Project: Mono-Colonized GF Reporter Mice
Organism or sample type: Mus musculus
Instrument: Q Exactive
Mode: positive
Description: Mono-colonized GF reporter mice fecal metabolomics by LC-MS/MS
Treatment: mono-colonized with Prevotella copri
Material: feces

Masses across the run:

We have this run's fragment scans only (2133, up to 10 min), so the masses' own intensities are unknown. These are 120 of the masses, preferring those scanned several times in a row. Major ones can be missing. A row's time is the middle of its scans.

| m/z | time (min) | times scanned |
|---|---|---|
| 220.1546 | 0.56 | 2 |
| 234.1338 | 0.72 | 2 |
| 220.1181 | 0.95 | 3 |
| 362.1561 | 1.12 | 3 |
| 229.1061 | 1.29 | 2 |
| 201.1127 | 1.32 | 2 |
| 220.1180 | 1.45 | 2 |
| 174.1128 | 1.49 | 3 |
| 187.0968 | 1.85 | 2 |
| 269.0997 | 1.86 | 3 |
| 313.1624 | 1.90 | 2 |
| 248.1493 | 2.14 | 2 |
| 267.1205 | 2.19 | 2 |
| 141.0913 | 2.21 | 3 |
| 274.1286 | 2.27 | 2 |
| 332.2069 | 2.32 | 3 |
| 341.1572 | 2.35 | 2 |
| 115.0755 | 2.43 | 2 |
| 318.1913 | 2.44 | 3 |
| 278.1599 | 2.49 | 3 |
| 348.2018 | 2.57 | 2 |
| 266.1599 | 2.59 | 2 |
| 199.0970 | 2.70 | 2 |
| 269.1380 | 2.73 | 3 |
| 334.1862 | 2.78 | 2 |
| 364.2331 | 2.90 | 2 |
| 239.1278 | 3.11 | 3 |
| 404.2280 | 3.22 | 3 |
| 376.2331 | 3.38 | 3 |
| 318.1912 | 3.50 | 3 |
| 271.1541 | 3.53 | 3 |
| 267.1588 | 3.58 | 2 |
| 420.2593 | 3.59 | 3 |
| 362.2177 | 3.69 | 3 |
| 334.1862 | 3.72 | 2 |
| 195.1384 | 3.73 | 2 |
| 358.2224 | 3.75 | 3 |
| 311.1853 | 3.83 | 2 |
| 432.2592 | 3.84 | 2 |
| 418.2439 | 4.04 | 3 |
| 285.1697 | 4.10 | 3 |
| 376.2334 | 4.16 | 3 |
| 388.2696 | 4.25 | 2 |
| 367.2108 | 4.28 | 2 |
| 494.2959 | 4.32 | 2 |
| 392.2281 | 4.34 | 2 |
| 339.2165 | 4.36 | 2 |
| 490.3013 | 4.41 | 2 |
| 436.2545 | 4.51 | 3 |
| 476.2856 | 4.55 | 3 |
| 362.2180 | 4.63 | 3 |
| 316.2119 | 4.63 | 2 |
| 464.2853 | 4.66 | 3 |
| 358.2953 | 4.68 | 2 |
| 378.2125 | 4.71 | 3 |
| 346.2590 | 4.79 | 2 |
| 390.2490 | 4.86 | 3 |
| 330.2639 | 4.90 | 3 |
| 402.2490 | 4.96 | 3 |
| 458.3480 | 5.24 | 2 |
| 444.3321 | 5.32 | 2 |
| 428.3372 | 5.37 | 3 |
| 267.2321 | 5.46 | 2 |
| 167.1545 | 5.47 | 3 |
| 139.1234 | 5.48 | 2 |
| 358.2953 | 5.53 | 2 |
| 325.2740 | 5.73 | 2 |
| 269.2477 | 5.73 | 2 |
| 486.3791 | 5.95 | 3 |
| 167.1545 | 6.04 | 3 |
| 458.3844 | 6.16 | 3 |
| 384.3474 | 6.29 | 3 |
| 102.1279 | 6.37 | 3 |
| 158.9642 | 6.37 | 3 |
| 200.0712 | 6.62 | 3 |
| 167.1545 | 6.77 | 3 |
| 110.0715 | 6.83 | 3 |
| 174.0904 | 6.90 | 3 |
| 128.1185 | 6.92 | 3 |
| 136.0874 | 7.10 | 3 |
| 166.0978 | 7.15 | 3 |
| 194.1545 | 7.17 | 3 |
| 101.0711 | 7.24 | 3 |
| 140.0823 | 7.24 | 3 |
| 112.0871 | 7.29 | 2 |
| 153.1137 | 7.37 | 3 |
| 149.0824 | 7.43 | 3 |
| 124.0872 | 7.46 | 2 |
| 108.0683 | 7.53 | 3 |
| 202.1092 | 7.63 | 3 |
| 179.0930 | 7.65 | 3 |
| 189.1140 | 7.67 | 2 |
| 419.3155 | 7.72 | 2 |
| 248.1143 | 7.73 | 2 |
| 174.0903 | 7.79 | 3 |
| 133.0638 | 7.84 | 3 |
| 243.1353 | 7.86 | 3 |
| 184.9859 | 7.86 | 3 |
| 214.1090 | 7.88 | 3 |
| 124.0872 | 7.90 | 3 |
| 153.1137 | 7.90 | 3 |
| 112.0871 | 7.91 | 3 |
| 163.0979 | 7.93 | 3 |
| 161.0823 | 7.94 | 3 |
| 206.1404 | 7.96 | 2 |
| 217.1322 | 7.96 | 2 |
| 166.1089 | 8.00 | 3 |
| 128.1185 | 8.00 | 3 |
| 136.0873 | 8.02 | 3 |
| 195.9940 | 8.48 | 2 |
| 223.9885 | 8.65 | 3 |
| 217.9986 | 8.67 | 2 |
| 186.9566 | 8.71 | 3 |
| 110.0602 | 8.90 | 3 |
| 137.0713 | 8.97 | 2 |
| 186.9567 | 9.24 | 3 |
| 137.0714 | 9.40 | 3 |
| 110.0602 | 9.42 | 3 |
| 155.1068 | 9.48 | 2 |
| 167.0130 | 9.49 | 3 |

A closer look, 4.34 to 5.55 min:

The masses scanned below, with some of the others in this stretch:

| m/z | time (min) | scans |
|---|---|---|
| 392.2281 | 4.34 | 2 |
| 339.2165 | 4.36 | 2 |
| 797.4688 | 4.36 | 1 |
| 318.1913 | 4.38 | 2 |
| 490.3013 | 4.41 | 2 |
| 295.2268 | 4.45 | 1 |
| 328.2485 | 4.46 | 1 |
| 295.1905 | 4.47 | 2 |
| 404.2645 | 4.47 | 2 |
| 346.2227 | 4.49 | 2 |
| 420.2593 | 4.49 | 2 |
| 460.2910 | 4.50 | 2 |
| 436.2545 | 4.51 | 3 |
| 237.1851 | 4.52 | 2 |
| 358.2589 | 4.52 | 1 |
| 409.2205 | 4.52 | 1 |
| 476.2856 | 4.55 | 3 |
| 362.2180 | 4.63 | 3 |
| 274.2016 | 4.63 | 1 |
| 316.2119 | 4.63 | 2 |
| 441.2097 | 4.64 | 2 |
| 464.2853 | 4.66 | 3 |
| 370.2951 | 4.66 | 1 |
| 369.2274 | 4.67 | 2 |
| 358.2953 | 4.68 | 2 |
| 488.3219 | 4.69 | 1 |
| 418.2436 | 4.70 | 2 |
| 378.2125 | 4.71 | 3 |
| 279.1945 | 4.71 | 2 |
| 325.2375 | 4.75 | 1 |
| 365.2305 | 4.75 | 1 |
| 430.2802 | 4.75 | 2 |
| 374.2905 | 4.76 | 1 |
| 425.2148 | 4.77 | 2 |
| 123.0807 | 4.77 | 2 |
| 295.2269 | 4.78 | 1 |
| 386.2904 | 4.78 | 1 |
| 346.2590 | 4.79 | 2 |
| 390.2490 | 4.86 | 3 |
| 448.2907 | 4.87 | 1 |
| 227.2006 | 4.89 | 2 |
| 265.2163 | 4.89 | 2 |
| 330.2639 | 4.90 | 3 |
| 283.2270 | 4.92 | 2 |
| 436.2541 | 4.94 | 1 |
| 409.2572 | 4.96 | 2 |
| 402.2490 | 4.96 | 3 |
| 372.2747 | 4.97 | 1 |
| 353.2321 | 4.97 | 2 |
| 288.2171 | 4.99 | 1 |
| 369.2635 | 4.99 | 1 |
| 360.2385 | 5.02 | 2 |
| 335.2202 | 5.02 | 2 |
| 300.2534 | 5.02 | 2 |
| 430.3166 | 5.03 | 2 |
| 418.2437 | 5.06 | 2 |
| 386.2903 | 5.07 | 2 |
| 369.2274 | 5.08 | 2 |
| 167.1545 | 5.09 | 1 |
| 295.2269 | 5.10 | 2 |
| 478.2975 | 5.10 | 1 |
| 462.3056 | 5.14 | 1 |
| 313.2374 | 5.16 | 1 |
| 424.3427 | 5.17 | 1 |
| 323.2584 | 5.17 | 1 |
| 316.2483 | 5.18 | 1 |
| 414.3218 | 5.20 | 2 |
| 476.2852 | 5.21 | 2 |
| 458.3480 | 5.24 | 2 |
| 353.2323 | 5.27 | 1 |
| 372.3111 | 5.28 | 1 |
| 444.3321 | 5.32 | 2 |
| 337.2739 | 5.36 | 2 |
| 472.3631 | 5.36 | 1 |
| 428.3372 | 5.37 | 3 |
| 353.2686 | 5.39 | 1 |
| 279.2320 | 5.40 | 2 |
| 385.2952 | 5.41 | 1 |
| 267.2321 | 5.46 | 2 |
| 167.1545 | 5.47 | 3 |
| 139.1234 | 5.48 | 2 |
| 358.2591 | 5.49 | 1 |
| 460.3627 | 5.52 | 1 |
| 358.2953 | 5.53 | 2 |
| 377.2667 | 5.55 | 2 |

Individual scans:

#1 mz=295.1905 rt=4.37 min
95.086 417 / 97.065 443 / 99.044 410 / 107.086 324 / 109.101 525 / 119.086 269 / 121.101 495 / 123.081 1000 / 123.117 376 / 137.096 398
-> Composition C17H27O4+; not identified further.
Assigned peaks:
- 95.086: C7H11+
- 97.065: C6H9O+
- 99.044: C5H7O2+
- 107.086: C8H11+
- 109.101: C8H13+
- 119.086: C9H11+
- 123.117: C9H15+

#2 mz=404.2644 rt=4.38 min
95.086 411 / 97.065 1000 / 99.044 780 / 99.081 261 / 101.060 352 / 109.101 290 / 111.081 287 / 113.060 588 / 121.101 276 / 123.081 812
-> C20H38NO7+; most likely C20H34O7 as [M+NH4]+. No structure assigned.
Assigned peaks:
- 95.086: C7H11+
- 97.065: C6H9O+
- 99.044: C5H7O2+
- 99.081: C6H11O+
- 101.060: C5H9O2+
- 109.101: C8H13+
- 111.081: C7H11O+
- 113.060: C6H9O2+

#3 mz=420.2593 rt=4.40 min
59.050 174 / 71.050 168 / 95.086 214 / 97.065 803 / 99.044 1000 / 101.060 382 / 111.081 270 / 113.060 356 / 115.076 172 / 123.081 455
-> C20H38NO8+; most likely C20H34O8 as [M+NH4]+. No structure assigned.
Assigned peaks:
- 59.050: C3H7O+
- 71.050: C4H7O+
- 95.086: C7H11+
- 97.065: C6H9O+
- 99.044: C5H7O2+
- 101.060: C5H9O2+
- 111.081: C7H11O+
- 113.060: C6H9O2+
- 115.076: C6H11O2+

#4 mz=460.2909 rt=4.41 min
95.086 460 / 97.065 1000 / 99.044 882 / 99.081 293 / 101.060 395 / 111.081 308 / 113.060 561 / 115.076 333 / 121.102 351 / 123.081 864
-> Ion formula probably C23H42NO8+.
Assigned peaks:
- 95.086: C7H11+
- 97.065: C6H9O+
- 99.044: C5H7O2+
- 99.081: C6H11O+
- 101.060: C5H9O2+
- 111.081: C7H11O+
- 113.060: C6H9O2+
- 115.076: C6H11O2+

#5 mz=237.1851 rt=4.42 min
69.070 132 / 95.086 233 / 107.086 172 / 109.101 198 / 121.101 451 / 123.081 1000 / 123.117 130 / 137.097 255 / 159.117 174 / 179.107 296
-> Composition C15H25O2+; not identified further.
Assigned peaks:
- 69.070: C5H9+
- 95.086: C7H11+
- 107.086: C8H11+
- 109.101: C8H13+
- 123.117: C9H15+
- 159.117: C12H15+
- 179.107: C11H15O2+

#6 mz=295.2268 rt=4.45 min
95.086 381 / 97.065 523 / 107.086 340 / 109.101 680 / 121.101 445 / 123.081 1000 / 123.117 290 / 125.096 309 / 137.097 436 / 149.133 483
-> Composition C18H31O3+; not identified further.
Assigned peaks:
- 95.086: C7H11+
- 97.065: C6H9O+
- 107.086: C8H11+
- 109.101: C8H13+
- 123.117: C9H15+
- 125.096: C8H13O+
- 149.133: C11H17+

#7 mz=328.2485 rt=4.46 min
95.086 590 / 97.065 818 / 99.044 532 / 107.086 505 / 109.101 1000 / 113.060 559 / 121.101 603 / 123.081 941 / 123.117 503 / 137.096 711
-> Composition C18H34NO4+; not identified further.
Assigned peaks:
- 95.086: C7H11+
- 97.065: C6H9O+
- 99.044: C5H7O2+
- 107.086: C8H11+
- 109.101: C8H13+
- 113.060: C6H9O2+
- 123.117: C9H15+

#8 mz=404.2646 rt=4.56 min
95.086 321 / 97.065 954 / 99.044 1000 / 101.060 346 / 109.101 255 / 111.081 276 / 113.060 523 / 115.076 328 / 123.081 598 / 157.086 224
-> C20H38NO7+; most likely C20H34O7 as [M+NH4]+. No structure assigned.
Assigned peaks:
- 95.086: C7H11+
- 97.065: C6H9O+
- 99.044: C5H7O2+
- 101.060: C5H9O2+
- 109.101: C8H13+
- 111.081: C7H11O+
- 113.060: C6H9O2+
- 115.076: C6H11O2+
- 157.086: C8H13O3+

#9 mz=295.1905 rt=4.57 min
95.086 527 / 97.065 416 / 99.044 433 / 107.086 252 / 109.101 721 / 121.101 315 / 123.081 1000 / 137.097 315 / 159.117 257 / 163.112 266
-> Composition C17H27O4+; not identified further.
Assigned peaks:
- 95.086: C7H11+
- 97.065: C6H9O+
- 99.044: C5H7O2+
- 107.086: C8H11+
- 109.101: C8H13+
- 159.117: C12H15+
- 163.112: C11H15O+

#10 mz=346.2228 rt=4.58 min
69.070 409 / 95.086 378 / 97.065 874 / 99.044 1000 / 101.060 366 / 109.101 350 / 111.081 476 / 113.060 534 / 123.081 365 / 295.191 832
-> C17H32NO6+; most likely C17H28O6 as [M+NH4]+. No structure assigned.
Assigned peaks:
- 69.070: C5H9+
- 95.086: C7H11+
- 97.065: C6H9O+
- 99.044: C5H7O2+
- 101.060: C5H9O2+
- 109.101: C8H13+
- 111.081: C7H11O+
- 113.060: C6H9O2+

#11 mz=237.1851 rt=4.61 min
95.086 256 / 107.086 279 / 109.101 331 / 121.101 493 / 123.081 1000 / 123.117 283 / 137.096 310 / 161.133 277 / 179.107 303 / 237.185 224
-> Composition C15H25O2+; not identified further.
Assigned peaks:
- 95.086: C7H11+
- 107.086: C8H11+
- 109.101: C8H13+
- 123.117: C9H15+
- 161.133: C12H17+
- 179.107: C11H15O2+
- 237.185: C15H25O2+ (precursor)

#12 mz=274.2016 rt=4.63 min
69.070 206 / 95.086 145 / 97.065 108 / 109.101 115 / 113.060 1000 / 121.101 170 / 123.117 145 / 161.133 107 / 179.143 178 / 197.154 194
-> Composition C14H28NO4+; not identified further.
Assigned peaks:
- 69.070: C5H9+
- 95.086: C7H11+
- 97.065: C6H9O+
- 109.101: C8H13+
- 113.060: C6H9O2+
- 123.117: C9H15+
- 161.133: C12H17+
- 179.143: C12H19O+
- 197.154: C12H21O2+

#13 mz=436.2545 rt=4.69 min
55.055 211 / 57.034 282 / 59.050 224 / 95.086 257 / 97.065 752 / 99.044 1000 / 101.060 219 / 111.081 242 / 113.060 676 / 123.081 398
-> C20H38NO9+; most likely C20H34O9 as [M+NH4]+. No structure assigned.
Assigned peaks:
- 55.055: C4H7+
- 57.034: C3H5O+
- 59.050: C3H7O+
- 95.086: C7H11+
- 97.065: C6H9O+
- 99.044: C5H7O2+
- 101.060: C5H9O2+
- 111.081: C7H11O+
- 113.060: C6H9O2+

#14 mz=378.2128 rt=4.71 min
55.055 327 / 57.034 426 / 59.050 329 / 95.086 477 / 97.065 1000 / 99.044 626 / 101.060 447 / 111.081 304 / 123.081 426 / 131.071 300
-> Composition C17H32NO8+; not identified further.
Possible structures for C17H28O8 [M+NH4]+ (probability):
- C(OCC(COCC1CO1)(COCC1CO1)COCC1CO1)C1CO1: 12%
- none of these: 88%
Assigned peaks:
- 55.055: C4H7+
- 57.034: C3H5O+
- 59.050: C3H7O+
- 95.086: C7H11+
- 97.065: C6H9O+
- 99.044: C5H7O2+
- 101.060: C5H9O2+
- 111.081: C7H11O+
- 131.071: C6H11O3+

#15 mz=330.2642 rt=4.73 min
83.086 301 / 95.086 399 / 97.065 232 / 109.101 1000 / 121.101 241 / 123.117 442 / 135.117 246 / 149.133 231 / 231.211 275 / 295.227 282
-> C18H36NO4+; most likely C18H32O4 as [M+NH4]+. No structure assigned.
Assigned peaks:
- 83.086: C6H11+
- 95.086: C7H11+
- 97.065: C6H9O+
- 109.101: C8H13+
- 123.117: C9H15+
- 135.117: C10H15+
- 149.133: C11H17+
- 231.211: C17H27+
- 295.227: C18H31O3+

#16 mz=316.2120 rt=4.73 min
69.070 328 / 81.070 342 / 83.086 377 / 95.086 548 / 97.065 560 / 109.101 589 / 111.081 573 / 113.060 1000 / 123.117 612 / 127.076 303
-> Composition C16H30NO5+; not identified further.
Assigned peaks:
- 69.070: C5H9+
- 81.070: C6H9+
- 83.086: C6H11+
- 95.086: C7H11+
- 97.065: C6H9O+
- 109.101: C8H13+
- 111.081: C7H11O+
- 113.060: C6H9O2+
- 123.117: C9H15+
- 127.076: C7H11O2+

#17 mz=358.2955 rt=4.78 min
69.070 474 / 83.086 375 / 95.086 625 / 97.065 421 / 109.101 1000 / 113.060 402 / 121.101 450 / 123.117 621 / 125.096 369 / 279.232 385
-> C20H40NO4+; most likely C20H36O4 as [M+NH4]+. No structure assigned.
Assigned peaks:
- 69.070: C5H9+
- 83.086: C6H11+
- 95.086: C7H11+
- 97.065: C6H9O+
- 109.101: C8H13+
- 113.060: C6H9O2+
- 123.117: C9H15+
- 125.096: C8H13O+
- 279.232: C18H31O2+

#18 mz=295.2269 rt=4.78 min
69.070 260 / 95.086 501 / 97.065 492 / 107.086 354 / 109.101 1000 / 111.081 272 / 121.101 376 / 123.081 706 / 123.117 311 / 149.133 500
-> Level 3: related to FA 18:4, with +H2O (+18.0106 Da). 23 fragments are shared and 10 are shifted. That gives C18H31O3+. Reads as water added: a hydrated form, or a less dehydrated ion of the same compound. The formula is firmer than the structure.
Assigned peaks:
- 69.070: C5H9+
- 95.086: C7H11+
- 97.065: C6H9O+
- 107.086: C8H11+
- 109.101: C8H13+
- 111.081: C7H11O+
- 123.117: C9H15+
- 149.133: C11H17+

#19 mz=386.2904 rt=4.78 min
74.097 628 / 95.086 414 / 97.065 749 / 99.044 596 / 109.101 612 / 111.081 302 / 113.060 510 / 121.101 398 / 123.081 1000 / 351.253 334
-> Composition C21H40NO5+; not identified further.
Assigned peaks:
- 95.086: C7H11+
- 97.065: C6H9O+
- 99.044: C5H7O2+
- 109.101: C8H13+
- 111.081: C7H11O+
- 113.060: C6H9O2+
- 351.253: C21H35O4+

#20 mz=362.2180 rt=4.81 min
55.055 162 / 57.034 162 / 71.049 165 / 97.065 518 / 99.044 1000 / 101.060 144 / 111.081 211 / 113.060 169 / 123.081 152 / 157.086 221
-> C17H32NO7+; most likely C17H28O7 as [M+NH4]+. No structure assigned.
Assigned peaks:
- 55.055: C4H7+
- 57.034: C3H5O+
- 71.049: C4H7O+
- 97.065: C6H9O+
- 99.044: C5H7O2+
- 101.060: C5H9O2+
- 111.081: C7H11O+
- 113.060: C6H9O2+
- 157.086: C8H13O3+

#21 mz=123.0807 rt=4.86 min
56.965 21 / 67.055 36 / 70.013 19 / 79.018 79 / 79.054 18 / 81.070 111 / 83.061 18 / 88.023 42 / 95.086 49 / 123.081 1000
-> C8H11O+; most likely C8H10O as [M+H]+. No structure assigned.
Assigned peaks:
- 67.055: C5H7+
- 79.018: C5H3O+
- 79.054: C6H7+
- 81.070: C6H9+
- 95.086: C7H11+

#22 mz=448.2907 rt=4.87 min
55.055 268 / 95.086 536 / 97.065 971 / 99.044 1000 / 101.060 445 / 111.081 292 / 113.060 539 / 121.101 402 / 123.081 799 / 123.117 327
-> Composition C22H42NO8+; not identified further.
Assigned peaks:
- 55.055: C4H7+
- 95.086: C7H11+
- 97.065: C6H9O+
- 99.044: C5H7O2+
- 101.060: C5H9O2+
- 111.081: C7H11O+
- 113.060: C6H9O2+
- 123.117: C9H15+

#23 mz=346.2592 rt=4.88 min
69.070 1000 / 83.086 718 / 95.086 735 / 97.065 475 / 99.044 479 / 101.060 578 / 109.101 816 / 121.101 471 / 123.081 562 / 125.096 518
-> Composition C18H36NO5+; not identified further.
Assigned peaks:
- 69.070: C5H9+
- 83.086: C6H11+
- 95.086: C7H11+
- 97.065: C6H9O+
- 99.044: C5H7O2+
- 101.060: C5H9O2+
- 109.101: C8H13+
- 125.096: C8H13O+

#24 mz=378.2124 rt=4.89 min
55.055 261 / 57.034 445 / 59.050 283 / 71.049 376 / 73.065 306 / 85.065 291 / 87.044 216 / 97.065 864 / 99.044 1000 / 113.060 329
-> Composition C17H32NO8+; not identified further.
Possible structures for C17H28O8 [M+NH4]+ (probability):
- C(OCC(COCC1CO1)(COCC1CO1)COCC1CO1)C1CO1: 23%
- none of these: 77%
Assigned peaks:
- 55.055: C4H7+
- 57.034: C3H5O+
- 59.050: C3H7O+
- 71.049: C4H7O+
- 73.065: C4H9O+
- 85.065: C5H9O+
- 87.044: C4H7O2+
- 97.065: C6H9O+
- 99.044: C5H7O2+
- 113.060: C6H9O2+

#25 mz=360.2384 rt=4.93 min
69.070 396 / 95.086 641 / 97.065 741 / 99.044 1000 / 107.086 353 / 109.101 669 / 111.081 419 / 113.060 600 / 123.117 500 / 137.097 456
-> C18H34NO6+; most likely C18H30O6 as [M+NH4]+. No structure assigned.
Assigned peaks:
- 69.070: C5H9+
- 95.086: C7H11+
- 97.065: C6H9O+
- 99.044: C5H7O2+
- 107.086: C8H11+
- 109.101: C8H13+
- 111.081: C7H11O+
- 113.060: C6H9O2+
- 123.117: C9H15+

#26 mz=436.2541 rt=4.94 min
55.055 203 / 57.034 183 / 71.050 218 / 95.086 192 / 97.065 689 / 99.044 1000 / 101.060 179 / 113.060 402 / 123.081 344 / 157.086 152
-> C20H38NO9+; most likely C20H34O9 as [M+NH4]+. No structure assigned.
Assigned peaks:
- 55.055: C4H7+
- 57.034: C3H5O+
- 71.050: C4H7O+
- 95.086: C7H11+
- 97.065: C6H9O+
- 99.044: C5H7O2+
- 101.060: C5H9O2+
- 113.060: C6H9O2+
- 157.086: C8H13O3+

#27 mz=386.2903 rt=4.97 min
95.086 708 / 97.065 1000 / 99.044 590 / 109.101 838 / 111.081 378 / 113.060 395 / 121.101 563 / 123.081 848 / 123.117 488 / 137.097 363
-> Composition C21H40NO5+; not identified further.
Assigned peaks:
- 95.086: C7H11+
- 97.065: C6H9O+
- 99.044: C5H7O2+
- 109.101: C8H13+
- 111.081: C7H11O+
- 113.060: C6H9O2+
- 123.117: C9H15+

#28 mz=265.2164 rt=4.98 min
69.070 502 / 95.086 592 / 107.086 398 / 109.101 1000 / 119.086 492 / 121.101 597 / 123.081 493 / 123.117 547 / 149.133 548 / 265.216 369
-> Composition C17H29O2+; not identified further.
Assigned peaks:
- 69.070: C5H9+
- 95.086: C7H11+
- 107.086: C8H11+
- 109.101: C8H13+
- 119.086: C9H11+
- 123.117: C9H15+
- 149.133: C11H17+
- 265.216: C17H29O2+ (precursor)

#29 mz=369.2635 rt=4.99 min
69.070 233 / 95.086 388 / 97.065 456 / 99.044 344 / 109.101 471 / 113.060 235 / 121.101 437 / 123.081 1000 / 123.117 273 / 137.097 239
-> C21H37O5+; most likely C21H36O5 as [M+H]+. No structure assigned.
Assigned peaks:
- 69.070: C5H9+
- 95.086: C7H11+
- 97.065: C6H9O+
- 99.044: C5H7O2+
- 109.101: C8H13+
- 113.060: C6H9O2+
- 123.117: C9H15+

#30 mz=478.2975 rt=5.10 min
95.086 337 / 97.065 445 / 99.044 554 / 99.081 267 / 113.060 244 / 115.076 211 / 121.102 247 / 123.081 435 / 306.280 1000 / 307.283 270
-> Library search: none. Tentative formulas, best first: C30H40NO4+ 0.22. Small ions: 115.076 C6H11O2+, 113.060 C6H9O2+, 99.081 C6H11O+, 99.044 C5H7O2+, 97.065 C6H9O+, 95.086 C7H11+.

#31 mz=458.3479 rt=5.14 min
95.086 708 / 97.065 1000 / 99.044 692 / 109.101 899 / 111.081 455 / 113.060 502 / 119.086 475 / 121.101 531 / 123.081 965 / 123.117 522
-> Composition C25H48NO6+; not identified further.
Assigned peaks:
- 95.086: C7H11+
- 97.065: C6H9O+
- 99.044: C5H7O2+
- 109.101: C8H13+
- 111.081: C7H11O+
- 113.060: C6H9O2+
- 119.086: C9H11+
- 123.117: C9H15+

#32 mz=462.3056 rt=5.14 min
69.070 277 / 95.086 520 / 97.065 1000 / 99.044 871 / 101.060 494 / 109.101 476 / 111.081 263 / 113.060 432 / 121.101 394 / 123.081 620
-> Ion formula probably C23H44NO8+.
Assigned peaks:
- 69.070: C5H9+
- 95.086: C7H11+
- 97.065: C6H9O+
- 99.044: C5H7O2+
- 101.060: C5H9O2+
- 109.101: C8H13+
- 111.081: C7H11O+
- 113.060: C6H9O2+

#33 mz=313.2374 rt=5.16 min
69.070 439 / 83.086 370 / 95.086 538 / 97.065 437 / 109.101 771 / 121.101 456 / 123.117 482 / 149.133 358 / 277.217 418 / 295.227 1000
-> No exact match. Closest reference: FA 18:2;O3 ([M+H-H2O]+ 311.2217), shifted by +2.0157 (+H2). 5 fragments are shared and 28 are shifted. Ion formula C18H33O4+. Treat the relationship as a lead only.
Assigned peaks:
- 69.070: C5H9+
- 83.086: C6H11+
- 95.086: C7H11+
- 97.065: C6H9O+
- 109.101: C8H13+
- 123.117: C9H15+
- 149.133: C11H17+
- 277.217: C18H29O2+
- 295.227: C18H31O3+

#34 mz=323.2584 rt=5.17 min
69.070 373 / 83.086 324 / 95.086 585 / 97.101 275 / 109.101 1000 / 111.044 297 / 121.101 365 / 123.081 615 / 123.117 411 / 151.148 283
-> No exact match. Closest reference: FA 18:1;O2 ([M+H-H2O]+ 297.2424), shifted by +26.0157 (+C2H2). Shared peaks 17, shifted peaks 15. Ion formula C20H35O3+. The link is tentative.
Assigned peaks:
- 69.070: C5H9+
- 83.086: C6H11+
- 95.086: C7H11+
- 97.101: C7H13+
- 109.101: C8H13+
- 123.117: C9H15+
- 151.148: C11H19+

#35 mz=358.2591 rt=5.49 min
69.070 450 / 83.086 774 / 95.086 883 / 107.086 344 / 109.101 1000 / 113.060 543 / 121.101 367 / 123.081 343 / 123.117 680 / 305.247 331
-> Ion formula probably C19H36NO5+.
Assigned peaks:
- 69.070: C5H9+
- 83.086: C6H11+
- 95.086: C7H11+
- 107.086: C8H11+
- 109.101: C8H13+
- 113.060: C6H9O2+
- 123.117: C9H15+

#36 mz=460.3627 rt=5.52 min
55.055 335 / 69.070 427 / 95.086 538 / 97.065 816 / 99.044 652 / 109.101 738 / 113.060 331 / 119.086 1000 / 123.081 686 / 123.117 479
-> Ion formula probably C25H50NO6+. Another ion of the same compound would help confirm this.
Assigned peaks:
- 55.055: C4H7+
- 69.070: C5H9+
- 95.086: C7H11+
- 97.065: C6H9O+
- 99.044: C5H7O2+
- 109.101: C8H13+
- 113.060: C6H9O2+
- 119.086: C9H11+
- 123.117: C9H15+

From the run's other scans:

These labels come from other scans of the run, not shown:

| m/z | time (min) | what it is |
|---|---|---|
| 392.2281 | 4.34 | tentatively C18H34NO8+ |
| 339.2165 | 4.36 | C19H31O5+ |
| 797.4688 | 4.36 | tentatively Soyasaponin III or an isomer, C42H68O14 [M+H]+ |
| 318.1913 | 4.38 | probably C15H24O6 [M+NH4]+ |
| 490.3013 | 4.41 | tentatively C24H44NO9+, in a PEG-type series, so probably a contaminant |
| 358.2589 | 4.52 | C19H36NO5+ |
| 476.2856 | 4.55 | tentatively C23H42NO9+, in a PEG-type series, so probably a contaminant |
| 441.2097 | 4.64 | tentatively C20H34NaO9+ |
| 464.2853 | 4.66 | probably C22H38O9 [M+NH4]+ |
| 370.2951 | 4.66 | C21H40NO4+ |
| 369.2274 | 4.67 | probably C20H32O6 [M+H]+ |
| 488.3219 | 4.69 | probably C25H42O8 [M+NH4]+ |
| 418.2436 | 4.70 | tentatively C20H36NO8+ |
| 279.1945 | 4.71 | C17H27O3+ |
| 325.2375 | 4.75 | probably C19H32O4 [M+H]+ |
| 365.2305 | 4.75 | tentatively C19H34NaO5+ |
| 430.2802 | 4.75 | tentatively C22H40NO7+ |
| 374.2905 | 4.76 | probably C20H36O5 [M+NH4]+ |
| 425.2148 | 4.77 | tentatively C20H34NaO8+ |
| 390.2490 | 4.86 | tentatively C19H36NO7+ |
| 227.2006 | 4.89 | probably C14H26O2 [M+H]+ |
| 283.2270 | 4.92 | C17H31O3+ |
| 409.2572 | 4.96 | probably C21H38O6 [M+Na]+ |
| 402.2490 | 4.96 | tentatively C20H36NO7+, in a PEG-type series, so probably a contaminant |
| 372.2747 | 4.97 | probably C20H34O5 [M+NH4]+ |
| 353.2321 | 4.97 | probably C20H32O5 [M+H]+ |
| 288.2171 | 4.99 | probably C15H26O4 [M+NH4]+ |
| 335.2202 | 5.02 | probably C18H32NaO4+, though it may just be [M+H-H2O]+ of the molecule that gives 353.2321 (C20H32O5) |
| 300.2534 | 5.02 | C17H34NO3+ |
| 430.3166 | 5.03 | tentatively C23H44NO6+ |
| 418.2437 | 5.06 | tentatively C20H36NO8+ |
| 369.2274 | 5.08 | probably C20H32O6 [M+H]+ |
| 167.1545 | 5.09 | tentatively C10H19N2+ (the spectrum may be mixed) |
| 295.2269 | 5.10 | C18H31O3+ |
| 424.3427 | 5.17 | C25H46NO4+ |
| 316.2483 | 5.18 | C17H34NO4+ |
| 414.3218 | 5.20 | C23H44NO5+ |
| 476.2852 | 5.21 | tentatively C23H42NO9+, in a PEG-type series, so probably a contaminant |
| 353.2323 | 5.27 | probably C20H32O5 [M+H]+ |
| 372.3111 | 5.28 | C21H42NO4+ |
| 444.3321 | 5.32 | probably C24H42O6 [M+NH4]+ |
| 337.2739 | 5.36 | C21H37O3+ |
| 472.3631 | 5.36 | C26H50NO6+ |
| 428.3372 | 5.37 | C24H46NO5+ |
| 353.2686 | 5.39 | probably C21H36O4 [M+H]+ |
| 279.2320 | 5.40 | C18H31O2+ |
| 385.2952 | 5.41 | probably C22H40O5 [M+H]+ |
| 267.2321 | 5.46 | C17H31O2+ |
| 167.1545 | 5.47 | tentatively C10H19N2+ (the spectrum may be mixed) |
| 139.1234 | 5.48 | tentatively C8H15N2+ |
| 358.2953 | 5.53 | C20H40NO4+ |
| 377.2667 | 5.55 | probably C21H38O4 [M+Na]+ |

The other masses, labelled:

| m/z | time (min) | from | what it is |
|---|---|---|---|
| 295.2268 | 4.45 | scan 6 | C18H31O3+ |
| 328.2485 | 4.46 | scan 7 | C18H34NO4+ |
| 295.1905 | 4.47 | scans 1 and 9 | C17H27O4+ |
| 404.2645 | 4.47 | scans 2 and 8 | probably C20H34O7 [M+NH4]+, in a PEG-type series, so probably a contaminant |
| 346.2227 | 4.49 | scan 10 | probably C17H28O6 [M+NH4]+ |
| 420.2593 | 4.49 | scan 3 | probably C20H34O8 [M+NH4]+ |
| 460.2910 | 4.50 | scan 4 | tentatively C23H42NO8+ |
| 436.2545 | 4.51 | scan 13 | probably C20H34O9 [M+NH4]+ |
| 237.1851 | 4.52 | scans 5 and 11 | C15H25O2+ |
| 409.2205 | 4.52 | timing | probably [M+Na]+ of the molecule that gives 404.2645 (C20H34O7), in a PEG-type series, so probably a contaminant |
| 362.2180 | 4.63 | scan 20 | probably C17H28O7 [M+NH4]+ |
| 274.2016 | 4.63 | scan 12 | C14H28NO4+ |
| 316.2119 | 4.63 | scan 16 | C16H30NO5+ |
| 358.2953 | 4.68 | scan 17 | probably C20H36O4 [M+NH4]+ |
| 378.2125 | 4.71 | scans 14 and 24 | C17H32NO8+ |
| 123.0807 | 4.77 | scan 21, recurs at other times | probably C8H10O [M+H]+ (perhaps background, or a peak's tail) |
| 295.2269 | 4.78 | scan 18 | C18H31O3+ |
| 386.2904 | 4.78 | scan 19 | C21H40NO5+ |
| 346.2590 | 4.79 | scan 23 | C18H36NO5+ |
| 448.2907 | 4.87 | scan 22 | C22H42NO8+ |
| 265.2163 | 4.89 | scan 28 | C17H29O2+ |
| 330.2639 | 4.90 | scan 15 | probably C18H32O4 [M+NH4]+ |
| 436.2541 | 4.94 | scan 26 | probably C20H34O9 [M+NH4]+ |
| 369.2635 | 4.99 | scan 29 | probably C21H36O5 [M+H]+ |
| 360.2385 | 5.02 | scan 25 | probably C18H30O6 [M+NH4]+ |
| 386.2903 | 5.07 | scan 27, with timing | probably [M+NH4]+ of the molecule that gives 369.2635 (C21H36O5) |
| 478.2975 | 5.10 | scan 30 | unknown |
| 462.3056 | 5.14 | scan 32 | tentatively C23H44NO8+ |
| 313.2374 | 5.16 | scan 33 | C18H33O4+ |
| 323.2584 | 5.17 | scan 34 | C20H35O3+ |
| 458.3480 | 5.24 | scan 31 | C25H48NO6+ |
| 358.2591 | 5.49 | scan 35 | tentatively C19H36NO5+ |
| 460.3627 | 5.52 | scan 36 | tentatively C25H50NO6+ |

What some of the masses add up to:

- At 4.47 min, 2 masses probably come from one molecule, C20H34O7, in a PEG-type series, so probably a contaminant: 404.2645 [M+NH4]+ and 409.2205 [M+Na]+.
- At 4.99 min, 2 masses probably come from one molecule, C21H36O5: 369.2635 [M+H]+ and 386.2903 [M+NH4]+.